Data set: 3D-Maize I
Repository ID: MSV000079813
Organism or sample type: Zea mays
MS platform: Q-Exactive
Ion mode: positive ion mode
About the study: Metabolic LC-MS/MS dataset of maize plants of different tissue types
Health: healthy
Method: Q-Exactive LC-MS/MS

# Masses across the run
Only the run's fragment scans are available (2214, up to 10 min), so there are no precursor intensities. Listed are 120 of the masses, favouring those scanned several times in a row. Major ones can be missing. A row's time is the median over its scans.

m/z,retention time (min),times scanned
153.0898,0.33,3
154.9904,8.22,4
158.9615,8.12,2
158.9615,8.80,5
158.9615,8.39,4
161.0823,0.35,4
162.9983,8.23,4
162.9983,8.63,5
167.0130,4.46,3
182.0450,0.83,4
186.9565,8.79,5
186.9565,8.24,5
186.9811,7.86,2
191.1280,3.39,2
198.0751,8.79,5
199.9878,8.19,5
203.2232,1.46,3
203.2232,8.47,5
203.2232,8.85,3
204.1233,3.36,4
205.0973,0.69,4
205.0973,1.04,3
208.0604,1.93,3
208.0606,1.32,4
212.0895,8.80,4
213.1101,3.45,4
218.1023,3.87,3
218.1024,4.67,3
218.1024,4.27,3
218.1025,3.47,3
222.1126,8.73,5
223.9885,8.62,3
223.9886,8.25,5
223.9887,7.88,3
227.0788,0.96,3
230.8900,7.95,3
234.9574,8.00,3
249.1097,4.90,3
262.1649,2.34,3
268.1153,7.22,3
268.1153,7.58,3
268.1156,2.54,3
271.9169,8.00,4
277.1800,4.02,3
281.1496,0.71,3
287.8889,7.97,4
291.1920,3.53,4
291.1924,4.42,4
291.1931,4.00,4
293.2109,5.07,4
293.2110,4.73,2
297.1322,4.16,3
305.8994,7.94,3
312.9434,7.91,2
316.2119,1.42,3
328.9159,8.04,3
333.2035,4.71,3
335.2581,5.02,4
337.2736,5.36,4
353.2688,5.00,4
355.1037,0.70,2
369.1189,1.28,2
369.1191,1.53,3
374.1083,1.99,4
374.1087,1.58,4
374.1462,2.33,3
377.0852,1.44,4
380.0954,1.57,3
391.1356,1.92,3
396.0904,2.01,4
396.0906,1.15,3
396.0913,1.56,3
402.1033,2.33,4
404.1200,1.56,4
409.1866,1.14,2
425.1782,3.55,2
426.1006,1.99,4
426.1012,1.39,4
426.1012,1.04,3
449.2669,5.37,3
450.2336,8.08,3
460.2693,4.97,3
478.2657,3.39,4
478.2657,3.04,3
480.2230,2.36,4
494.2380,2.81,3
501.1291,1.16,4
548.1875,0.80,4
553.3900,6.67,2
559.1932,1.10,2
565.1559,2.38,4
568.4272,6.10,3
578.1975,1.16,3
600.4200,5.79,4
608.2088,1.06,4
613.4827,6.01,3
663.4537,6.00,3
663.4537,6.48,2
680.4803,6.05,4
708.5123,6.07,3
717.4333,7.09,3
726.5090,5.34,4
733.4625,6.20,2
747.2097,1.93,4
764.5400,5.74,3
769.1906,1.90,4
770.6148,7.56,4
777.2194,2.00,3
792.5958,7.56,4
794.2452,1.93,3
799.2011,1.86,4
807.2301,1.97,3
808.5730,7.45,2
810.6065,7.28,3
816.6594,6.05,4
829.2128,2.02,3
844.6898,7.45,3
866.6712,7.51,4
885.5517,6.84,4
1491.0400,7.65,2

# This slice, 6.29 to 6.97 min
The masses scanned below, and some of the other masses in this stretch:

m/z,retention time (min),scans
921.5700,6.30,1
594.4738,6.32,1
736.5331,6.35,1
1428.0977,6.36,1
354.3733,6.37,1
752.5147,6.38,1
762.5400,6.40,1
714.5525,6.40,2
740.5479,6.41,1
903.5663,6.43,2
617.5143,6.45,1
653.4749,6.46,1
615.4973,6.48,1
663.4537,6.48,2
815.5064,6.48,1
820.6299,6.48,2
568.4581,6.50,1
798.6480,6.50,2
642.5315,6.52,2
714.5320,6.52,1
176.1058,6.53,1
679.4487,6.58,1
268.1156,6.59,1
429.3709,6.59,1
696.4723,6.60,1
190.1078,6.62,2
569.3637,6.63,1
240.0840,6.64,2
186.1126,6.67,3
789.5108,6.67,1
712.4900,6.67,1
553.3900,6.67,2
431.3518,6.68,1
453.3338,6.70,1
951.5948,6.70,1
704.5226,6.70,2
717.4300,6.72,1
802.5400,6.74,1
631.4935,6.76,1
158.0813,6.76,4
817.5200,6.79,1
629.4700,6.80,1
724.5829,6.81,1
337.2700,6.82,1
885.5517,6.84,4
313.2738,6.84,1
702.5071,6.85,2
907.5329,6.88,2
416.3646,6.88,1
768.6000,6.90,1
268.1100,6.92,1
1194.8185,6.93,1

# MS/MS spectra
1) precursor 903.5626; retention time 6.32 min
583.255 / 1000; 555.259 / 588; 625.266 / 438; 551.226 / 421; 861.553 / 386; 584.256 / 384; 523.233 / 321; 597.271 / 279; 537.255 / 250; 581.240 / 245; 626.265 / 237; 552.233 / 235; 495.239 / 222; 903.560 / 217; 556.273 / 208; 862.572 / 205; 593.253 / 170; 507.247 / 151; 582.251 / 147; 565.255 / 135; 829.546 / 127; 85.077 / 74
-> Ion formula probably C55H75N4O7+. The call may need more than this one scan. Estimated probability 0.58.
Annotated peaks:
- 523.233: C28H33N3O7+•
- 537.255: C34H35NO5+•
- 581.240: C33H33N4O6+
- 582.251: C35H36NO7+
- 583.255: C33H35N4O6+
- 593.253: C37H37O7+
- 597.271: C34H37N4O6+
- 625.266: C35H37N4O7+
- 861.553: C53H73N4O6+ loss of C2H2O
- 903.560: precursor
Chance of each structure for C55H74N4O7 [M+H]+:
- C=Cc1c(C)c2cc3nc(c4c5nc(cc6[nH]c(cc1[nH]2)c(C)c6CC)C(C)=C5C(=O)OC4(O)C(=O)OC)C(CCC(=O)OCC=C(C)CCCC(C)CCCC(C)CCCC(C)C)C3C (10%)
- not listed (90%)

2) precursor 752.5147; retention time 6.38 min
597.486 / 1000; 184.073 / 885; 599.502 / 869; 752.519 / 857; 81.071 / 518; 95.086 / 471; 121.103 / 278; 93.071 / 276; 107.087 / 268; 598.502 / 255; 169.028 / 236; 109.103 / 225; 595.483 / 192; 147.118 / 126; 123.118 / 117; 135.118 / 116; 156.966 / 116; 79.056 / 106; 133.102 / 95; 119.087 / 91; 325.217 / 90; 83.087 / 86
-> Fragments with one fitting formula: 119.087 C9H11+, 95.086 C7H11+, 81.071 C6H9+. Formula: undetermined. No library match.

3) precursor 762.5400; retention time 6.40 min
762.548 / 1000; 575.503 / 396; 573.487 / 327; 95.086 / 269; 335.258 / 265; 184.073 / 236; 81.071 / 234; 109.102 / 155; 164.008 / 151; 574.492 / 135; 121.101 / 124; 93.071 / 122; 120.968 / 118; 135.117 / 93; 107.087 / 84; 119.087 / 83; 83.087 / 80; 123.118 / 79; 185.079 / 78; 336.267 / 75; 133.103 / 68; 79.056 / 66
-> ether phosphatidylcholine; PC O-36:7; C44H76NO7P; [M+H]+.
Annotated peaks:
- 81.071: C6H9+
- 95.086: C7H11+
- 109.102: C8H13+
- 121.101: C9H13+
- 135.117: C10H15+
- 184.073: C5H15NO4P+
- 335.258: C21H35O3+
- 336.267: C17H39NO3P+
- 573.487: C37H65O4+
- 575.503: C37H67O4+
- 762.548: precursor

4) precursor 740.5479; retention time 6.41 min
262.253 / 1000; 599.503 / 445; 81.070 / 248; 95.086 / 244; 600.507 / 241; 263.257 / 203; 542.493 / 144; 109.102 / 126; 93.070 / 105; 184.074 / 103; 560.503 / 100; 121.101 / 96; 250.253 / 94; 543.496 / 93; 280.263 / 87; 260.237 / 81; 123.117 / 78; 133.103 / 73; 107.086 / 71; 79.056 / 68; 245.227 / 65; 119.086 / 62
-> Fragments with one fitting formula: 123.117 C9H15+, 121.101 C9H13+, 119.086 C9H11+, 109.102 C8H13+, 107.086 C8H11+, 95.086 C7H11+, 93.070 C7H9+, 81.070 C6H9+. Formula: undetermined. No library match.

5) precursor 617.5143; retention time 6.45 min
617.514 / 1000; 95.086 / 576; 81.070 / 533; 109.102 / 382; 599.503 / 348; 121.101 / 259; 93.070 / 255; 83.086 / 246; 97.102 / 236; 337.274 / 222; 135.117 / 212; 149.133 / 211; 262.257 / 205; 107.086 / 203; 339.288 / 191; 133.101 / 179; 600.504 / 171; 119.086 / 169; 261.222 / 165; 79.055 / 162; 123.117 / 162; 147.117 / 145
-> Ion formula probably C39H69O5+. Estimated probability 0.70.
Annotated peaks:
- 79.055: C6H7+
- 81.070: C6H9+
- 83.086: C6H11+
- 93.070: C7H9+
- 95.086: C7H11+
- 97.102: C7H13+
- 107.086: C8H11+
- 109.102: C8H13+
- 119.086: C9H11+
- 121.101: C9H13+
- 123.117: C9H15+
- 133.101: C10H13+
- 135.117: C10H15+
- 147.117: C11H15+
- 149.133: C11H17+
- 261.222: C18H29O+
- 337.274: C21H37O3+
- 599.503: C39H67O4+ loss of H2O
- 617.514: precursor

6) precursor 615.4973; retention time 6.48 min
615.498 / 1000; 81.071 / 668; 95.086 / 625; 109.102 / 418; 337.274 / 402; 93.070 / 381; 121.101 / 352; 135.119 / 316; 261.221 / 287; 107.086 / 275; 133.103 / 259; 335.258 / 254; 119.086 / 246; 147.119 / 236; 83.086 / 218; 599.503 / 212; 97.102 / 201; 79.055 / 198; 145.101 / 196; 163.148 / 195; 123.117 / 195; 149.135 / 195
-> Ion formula C39H67O5+; adduct and structure open. Estimated probability 0.99. Likely class: Glycerolipids.
Annotated peaks:
- 79.055: C6H7+
- 81.071: C6H9+
- 83.086: C6H11+
- 93.070: C7H9+
- 95.086: C7H11+
- 97.102: C7H13+
- 107.086: C8H11+
- 109.102: C8H13+
- 119.086: C9H11+
- 121.101: C9H13+
- 123.117: C9H15+
- 145.101: C11H13+
- 163.148: C12H19+
- 261.221: C18H29O+
- 335.258: C21H35O3+
- 337.274: C21H37O3+
- 615.498: precursor

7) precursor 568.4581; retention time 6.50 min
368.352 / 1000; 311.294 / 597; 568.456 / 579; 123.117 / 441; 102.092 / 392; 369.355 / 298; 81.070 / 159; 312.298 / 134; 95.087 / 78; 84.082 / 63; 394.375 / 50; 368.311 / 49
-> Likely formula C33H61NO6 ([M+H]+, ion C33H62NO6+). Estimated probability 0.96. Likely class: Fatty Acyls.
Annotated peaks:
- 81.070: C6H9+
- 102.092: C5H12NO+
- 123.117: C9H15+
- 311.294: C20H39O2+
- 368.352: C23H46NO2+
- 568.456: precursor
Chance of each structure for C33H61NO6 [M+H]+:
- CCCCCCCCCCCCCCCCCC(=O)OCCN1C(C)(C)CC(OC(=O)CCC(=O)O)CC1(C)C (in silico) (22%)
- not listed (78%)

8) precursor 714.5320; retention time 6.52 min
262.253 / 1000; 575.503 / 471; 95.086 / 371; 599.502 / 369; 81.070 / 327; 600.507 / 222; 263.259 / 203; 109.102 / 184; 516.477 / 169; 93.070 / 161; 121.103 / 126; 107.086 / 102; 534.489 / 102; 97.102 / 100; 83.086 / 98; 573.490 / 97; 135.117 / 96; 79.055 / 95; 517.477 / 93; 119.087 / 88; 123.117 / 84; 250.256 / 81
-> Tentatively the lipid HexCer 37:6;O2 (C43H73NO8, [M+H-H2O]+). Estimated probability 0.81.
Annotated peaks:
- 79.055: C6H7+
- 81.070: C6H9+
- 83.086: C6H11+
- 93.070: C7H9+
- 95.086: C7H11+
- 97.102: C7H13+
- 107.086: C8H11+
- 109.102: C8H13+
- 123.117: C9H15+
- 135.117: C10H15+
- 262.253: C18H32N+
- 517.477: C38H61+
- 534.489: C34H64NO3+
- 573.490: C37H65O4+
- 575.503: C37H67O4+
- 599.502: C39H67O4+

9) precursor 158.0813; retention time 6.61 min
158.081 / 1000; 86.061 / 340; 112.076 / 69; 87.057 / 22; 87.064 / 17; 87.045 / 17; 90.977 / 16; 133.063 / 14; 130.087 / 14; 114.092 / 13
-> Ion formula C7H12NO3+; adduct and structure open. Estimated probability 1.00.
Annotated peaks:
- 86.061: C4H8NO+ loss of C3H4O2
- 87.045: C4H7O2+ loss of C3H5NO
- 112.076: C6H10NO+ loss of CH2O2
- 158.081: precursor

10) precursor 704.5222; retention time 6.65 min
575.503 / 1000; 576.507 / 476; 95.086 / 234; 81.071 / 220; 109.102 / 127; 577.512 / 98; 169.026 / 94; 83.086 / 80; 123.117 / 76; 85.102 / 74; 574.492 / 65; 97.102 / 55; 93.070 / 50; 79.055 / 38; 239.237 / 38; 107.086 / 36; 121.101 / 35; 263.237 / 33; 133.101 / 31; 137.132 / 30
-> Ion formula C38H75NO8P+; adduct and structure open. Estimated probability 1.00. Likely class: Glycerophospholipids.
Annotated peaks:
- 81.071: C6H9+
- 83.086: C6H11+
- 85.102: C6H13+
- 93.070: C7H9+
- 95.086: C7H11+
- 97.102: C7H13+
- 109.102: C8H13+
- 123.117: C9H15+
- 169.026: C4H10O5P+
- 575.503: C37H67O4+

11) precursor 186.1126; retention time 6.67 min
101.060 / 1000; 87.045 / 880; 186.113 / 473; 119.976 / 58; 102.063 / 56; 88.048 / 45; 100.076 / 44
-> Ion formula C9H16NO3+; adduct and structure open. Estimated probability 0.99.
Annotated peaks:
- 87.045: C4H7O2+ loss of C5H9NO
- 100.076: C5H10NO+ loss of C4H6O2
- 101.060: C5H9O2+ loss of C4H7NO
- 186.113: precursor

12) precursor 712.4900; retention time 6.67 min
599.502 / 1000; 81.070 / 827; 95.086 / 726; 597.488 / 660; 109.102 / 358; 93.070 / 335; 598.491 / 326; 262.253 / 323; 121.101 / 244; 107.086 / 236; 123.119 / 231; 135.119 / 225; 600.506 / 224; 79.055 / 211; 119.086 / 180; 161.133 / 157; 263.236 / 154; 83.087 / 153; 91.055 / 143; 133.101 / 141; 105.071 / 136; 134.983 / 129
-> Ion formula C37H72NNaO8P+; adduct and structure open. Another ion of the same compound would help confirm this. Estimated probability 0.91.
Annotated peaks:
- 79.055: C6H7+
- 81.070: C6H9+
- 91.055: C7H7+
- 93.070: C7H9+
- 95.086: C7H11+
- 105.071: C8H9+
- 107.086: C8H11+
- 109.102: C8H13+
- 119.086: C9H11+
- 121.101: C9H13+
- 133.101: C10H13+
- 161.133: C12H17+
- 263.236: C16H32NaO+
- 597.488: C32H70O7P+

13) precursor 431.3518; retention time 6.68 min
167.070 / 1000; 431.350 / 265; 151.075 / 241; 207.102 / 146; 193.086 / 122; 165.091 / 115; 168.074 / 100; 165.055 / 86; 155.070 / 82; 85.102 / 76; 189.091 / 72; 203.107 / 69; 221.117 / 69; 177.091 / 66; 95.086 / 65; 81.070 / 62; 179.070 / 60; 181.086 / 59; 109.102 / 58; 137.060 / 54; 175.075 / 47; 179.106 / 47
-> Ion formula probably C28H47O3+. Estimated probability 0.72.
Annotated peaks:
- 81.070: C6H9+
- 85.102: C6H13+
- 95.086: C7H11+
- 109.102: C8H13+
- 137.060: C8H9O2+
- 151.075: C9H11O2+
- 155.070: C8H11O3+
- 165.055: C9H9O3+
- 165.091: C10H13O2+
- 167.070: C9H11O3+
- 175.075: C11H11O2+
- 177.091: C11H13O2+
- 179.070: C10H11O3+
- 179.106: C11H15O2+
- 181.086: C10H13O3+
- 189.091: C12H13O2+
- 193.086: C11H13O3+
- 203.107: C13H15O2+
- 207.102: C12H15O3+
- 221.117: C13H17O3+
- 431.350: precursor

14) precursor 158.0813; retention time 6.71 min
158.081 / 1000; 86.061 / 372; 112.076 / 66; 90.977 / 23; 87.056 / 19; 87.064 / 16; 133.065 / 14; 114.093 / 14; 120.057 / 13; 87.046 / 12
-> Ion formula C7H12NO3+; adduct and structure open. Estimated probability 1.00.
Annotated peaks:
- 86.061: C4H8NO+ loss of C3H4O2
- 112.076: C6H10NO+ loss of CH2O2
- 158.081: precursor

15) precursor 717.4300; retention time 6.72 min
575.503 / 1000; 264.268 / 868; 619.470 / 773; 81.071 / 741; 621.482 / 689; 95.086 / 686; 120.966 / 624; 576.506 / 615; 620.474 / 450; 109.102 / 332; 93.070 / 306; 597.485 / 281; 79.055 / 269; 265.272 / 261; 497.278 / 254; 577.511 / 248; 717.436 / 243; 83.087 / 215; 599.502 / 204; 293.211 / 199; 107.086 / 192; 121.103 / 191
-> Fragments with one fitting formula: 109.102 C8H13+, 107.086 C8H11+, 95.086 C7H11+, 93.070 C7H9+, 81.071 C6H9+, 79.055 C6H7+. Formula: undetermined. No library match.

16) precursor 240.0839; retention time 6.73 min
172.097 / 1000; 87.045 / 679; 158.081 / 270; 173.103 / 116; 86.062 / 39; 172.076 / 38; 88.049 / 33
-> Likely formula C9H15NO5 ([M+Na]+, ion C9H15NNaO5+). Estimated probability 0.92. Likely class: Carboxylic acids and derivatives. Another ion of the same compound would help confirm this.
Annotated peaks:
- 87.045: C4H7O2+
- 158.081: C7H12NO3+ loss of C2H3NaO2
- 172.097: C8H14NO3+ loss of CHNaO2

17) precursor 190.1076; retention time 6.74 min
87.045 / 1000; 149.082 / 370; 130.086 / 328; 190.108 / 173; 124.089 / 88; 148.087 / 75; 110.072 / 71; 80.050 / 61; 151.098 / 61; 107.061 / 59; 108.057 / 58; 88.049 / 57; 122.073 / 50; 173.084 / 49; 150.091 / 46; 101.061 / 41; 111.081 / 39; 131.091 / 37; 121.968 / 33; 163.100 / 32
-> Ion formula C8H16NO4+; adduct and structure open. Estimated probability 0.91.
Annotated peaks:
- 80.050: C5H6N+
- 87.045: C4H7O2+
- 130.086: C6H12NO2+ loss of C2H4O2
- 149.082: C6H13O4+ loss of C2H3N
- 190.108: precursor

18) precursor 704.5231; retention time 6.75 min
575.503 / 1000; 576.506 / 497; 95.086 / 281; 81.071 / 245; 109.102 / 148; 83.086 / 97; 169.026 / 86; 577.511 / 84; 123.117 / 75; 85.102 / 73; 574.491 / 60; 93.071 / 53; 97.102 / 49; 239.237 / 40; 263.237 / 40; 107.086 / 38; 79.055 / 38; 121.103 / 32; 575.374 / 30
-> Ion formula C38H75NO8P+; adduct and structure open. Estimated probability 0.97. Likely class: Glycerophospholipids.
Annotated peaks:
- 81.071: C6H9+
- 83.086: C6H11+
- 85.102: C6H13+
- 95.086: C7H11+
- 97.102: C7H13+
- 109.102: C8H13+
- 123.117: C9H15+
- 169.026: C4H10O5P+
- 575.503: C37H67O4+

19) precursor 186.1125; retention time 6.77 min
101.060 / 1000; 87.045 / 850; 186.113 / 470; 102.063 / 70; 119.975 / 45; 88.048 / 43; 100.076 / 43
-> Ion formula C9H16NO3+; adduct and structure open. Estimated probability 0.99.
Annotated peaks:
- 87.045: C4H7O2+ loss of C5H9NO
- 100.076: C5H10NO+ loss of C4H6O2
- 101.060: C5H9O2+ loss of C4H7NO
- 186.113: precursor

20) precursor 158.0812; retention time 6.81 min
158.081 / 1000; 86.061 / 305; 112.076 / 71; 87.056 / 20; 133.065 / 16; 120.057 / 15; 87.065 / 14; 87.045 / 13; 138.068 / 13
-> Ion formula C7H12NO3+; adduct and structure open. Estimated probability 1.00.
Annotated peaks:
- 86.061: C4H8NO+ loss of C3H4O2
- 112.076: C6H10NO+ loss of CH2O2
- 158.081: precursor

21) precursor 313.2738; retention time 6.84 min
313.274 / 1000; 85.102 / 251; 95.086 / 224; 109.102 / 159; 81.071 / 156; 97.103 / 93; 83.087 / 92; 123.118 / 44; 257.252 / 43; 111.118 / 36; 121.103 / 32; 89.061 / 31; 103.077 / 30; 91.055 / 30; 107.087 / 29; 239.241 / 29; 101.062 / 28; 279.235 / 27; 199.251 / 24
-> Ion formula C19H37O3+; adduct and structure open. A better scan would help confirm this. Estimated probability 0.98.
Annotated peaks:
- 85.102: C6H13+
- 91.055: C7H7+
- 95.086: C7H11+
- 107.087: C8H11+
- 109.102: C8H13+
- 111.118: C8H15+
- 123.118: C9H15+
- 313.274: precursor

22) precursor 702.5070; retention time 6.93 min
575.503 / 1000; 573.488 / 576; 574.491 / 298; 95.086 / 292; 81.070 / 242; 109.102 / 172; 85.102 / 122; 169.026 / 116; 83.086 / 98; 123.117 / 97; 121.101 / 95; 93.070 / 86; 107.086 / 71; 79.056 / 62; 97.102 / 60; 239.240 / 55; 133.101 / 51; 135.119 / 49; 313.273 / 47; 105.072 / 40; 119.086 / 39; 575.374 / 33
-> Ion formula probably C38H73NO8P+. Estimated probability 0.68.
Annotated peaks:
- 81.070: C6H9+
- 83.086: C6H11+
- 85.102: C6H13+
- 93.070: C7H9+
- 95.086: C7H11+
- 97.102: C7H13+
- 107.086: C8H11+
- 109.102: C8H13+
- 121.101: C9H13+
- 123.117: C9H15+
- 133.101: C10H13+
- 169.026: C4H10O5P+
- 313.273: C19H37O3+
- 573.488: C37H65O4+
- 575.503: C37H67O4+
Chance of each structure for C38H69O8P [M+NH4]+:
- CCC=CCC=CCC=CCCCCCCCC(=O)OC(COC(=O)CCCCCCCCCCCCCCC)COP(=O)(O)OC (13%)
- not listed (87%)

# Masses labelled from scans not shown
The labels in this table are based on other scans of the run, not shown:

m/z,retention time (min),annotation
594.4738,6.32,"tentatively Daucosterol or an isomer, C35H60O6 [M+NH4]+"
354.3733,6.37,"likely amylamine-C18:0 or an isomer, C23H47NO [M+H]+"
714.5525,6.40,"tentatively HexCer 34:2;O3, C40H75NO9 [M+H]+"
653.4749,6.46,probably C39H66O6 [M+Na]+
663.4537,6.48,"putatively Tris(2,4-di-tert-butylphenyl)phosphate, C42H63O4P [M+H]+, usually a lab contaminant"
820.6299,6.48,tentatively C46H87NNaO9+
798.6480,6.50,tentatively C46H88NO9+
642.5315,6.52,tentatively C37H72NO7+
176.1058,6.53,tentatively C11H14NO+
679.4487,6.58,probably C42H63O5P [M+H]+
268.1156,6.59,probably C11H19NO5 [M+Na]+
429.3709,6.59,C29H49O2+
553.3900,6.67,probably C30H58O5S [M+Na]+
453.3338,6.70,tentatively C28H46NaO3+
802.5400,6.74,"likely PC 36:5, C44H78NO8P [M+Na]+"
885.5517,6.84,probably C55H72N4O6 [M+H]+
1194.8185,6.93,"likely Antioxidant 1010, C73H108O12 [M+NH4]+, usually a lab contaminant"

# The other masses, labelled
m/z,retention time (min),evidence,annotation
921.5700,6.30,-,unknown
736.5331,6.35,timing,probably [M+Na]+ of the molecule that gives 714.5525 (tentatively HexCer 34:2;O3)
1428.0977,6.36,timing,probably [2M+H]+ of the molecule that gives 714.5525 (tentatively HexCer 34:2;O3)
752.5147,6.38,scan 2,unknown
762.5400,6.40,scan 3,"PC O-36:7, C44H76NO7P [M+H]+"
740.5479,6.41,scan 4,unknown
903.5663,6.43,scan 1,tentatively C55H75N4O7+
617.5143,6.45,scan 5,tentatively C39H69O5+
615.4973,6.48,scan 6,C39H67O5+
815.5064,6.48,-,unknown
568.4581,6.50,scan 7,probably C33H61NO6 [M+H]+
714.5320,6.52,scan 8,"tentatively HexCer 37:6;O2, C43H73NO8 [M+H-H2O]+"
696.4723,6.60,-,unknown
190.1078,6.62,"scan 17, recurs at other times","C8H16NO4+ (perhaps background, or a peak's tail)"
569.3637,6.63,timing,probably [M+K]+ of the molecule that gives 553.3900 (C30H58O5S)
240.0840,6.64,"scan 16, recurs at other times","probably C9H15NO5 [M+Na]+ (perhaps background, or a peak's tail)"
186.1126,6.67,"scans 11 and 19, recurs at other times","C9H16NO3+ (perhaps background, or a peak's tail)"
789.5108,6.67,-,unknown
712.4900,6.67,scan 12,probably C37H72NNaO8P+
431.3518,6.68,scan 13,tentatively C28H47O3+
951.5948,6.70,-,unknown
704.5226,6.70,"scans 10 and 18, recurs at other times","C38H75NO8P+ (perhaps background, or a peak's tail)"
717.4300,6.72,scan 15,unknown
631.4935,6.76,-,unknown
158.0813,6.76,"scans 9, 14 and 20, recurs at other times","C7H12NO3+ (perhaps background, or a peak's tail)"
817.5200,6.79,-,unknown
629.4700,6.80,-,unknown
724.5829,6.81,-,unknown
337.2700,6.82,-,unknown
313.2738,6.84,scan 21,probably C19H37O3+
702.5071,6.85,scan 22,tentatively C38H73NO8P+
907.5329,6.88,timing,probably [M+Na]+ of the molecule that gives 885.5517 (C55H72N4O6)
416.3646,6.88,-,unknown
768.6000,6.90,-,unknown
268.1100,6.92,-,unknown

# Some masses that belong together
- At 6.40 min, 3 masses probably come from one molecule, tentatively HexCer 34:2;O3 (C40H75NO9): 714.5525 [M+H]+, 736.5331 [M+Na]+ and 1428.0977 [2M+H]+.
- At 6.67 min, 2 masses probably come from one molecule, C30H58O5S: 553.3900 [M+Na]+ and 569.3637 [M+K]+.
- At 6.84 min, 2 masses probably come from one molecule, C55H72N4O6: 885.5517 [M+H]+ and 907.5329 [M+Na]+.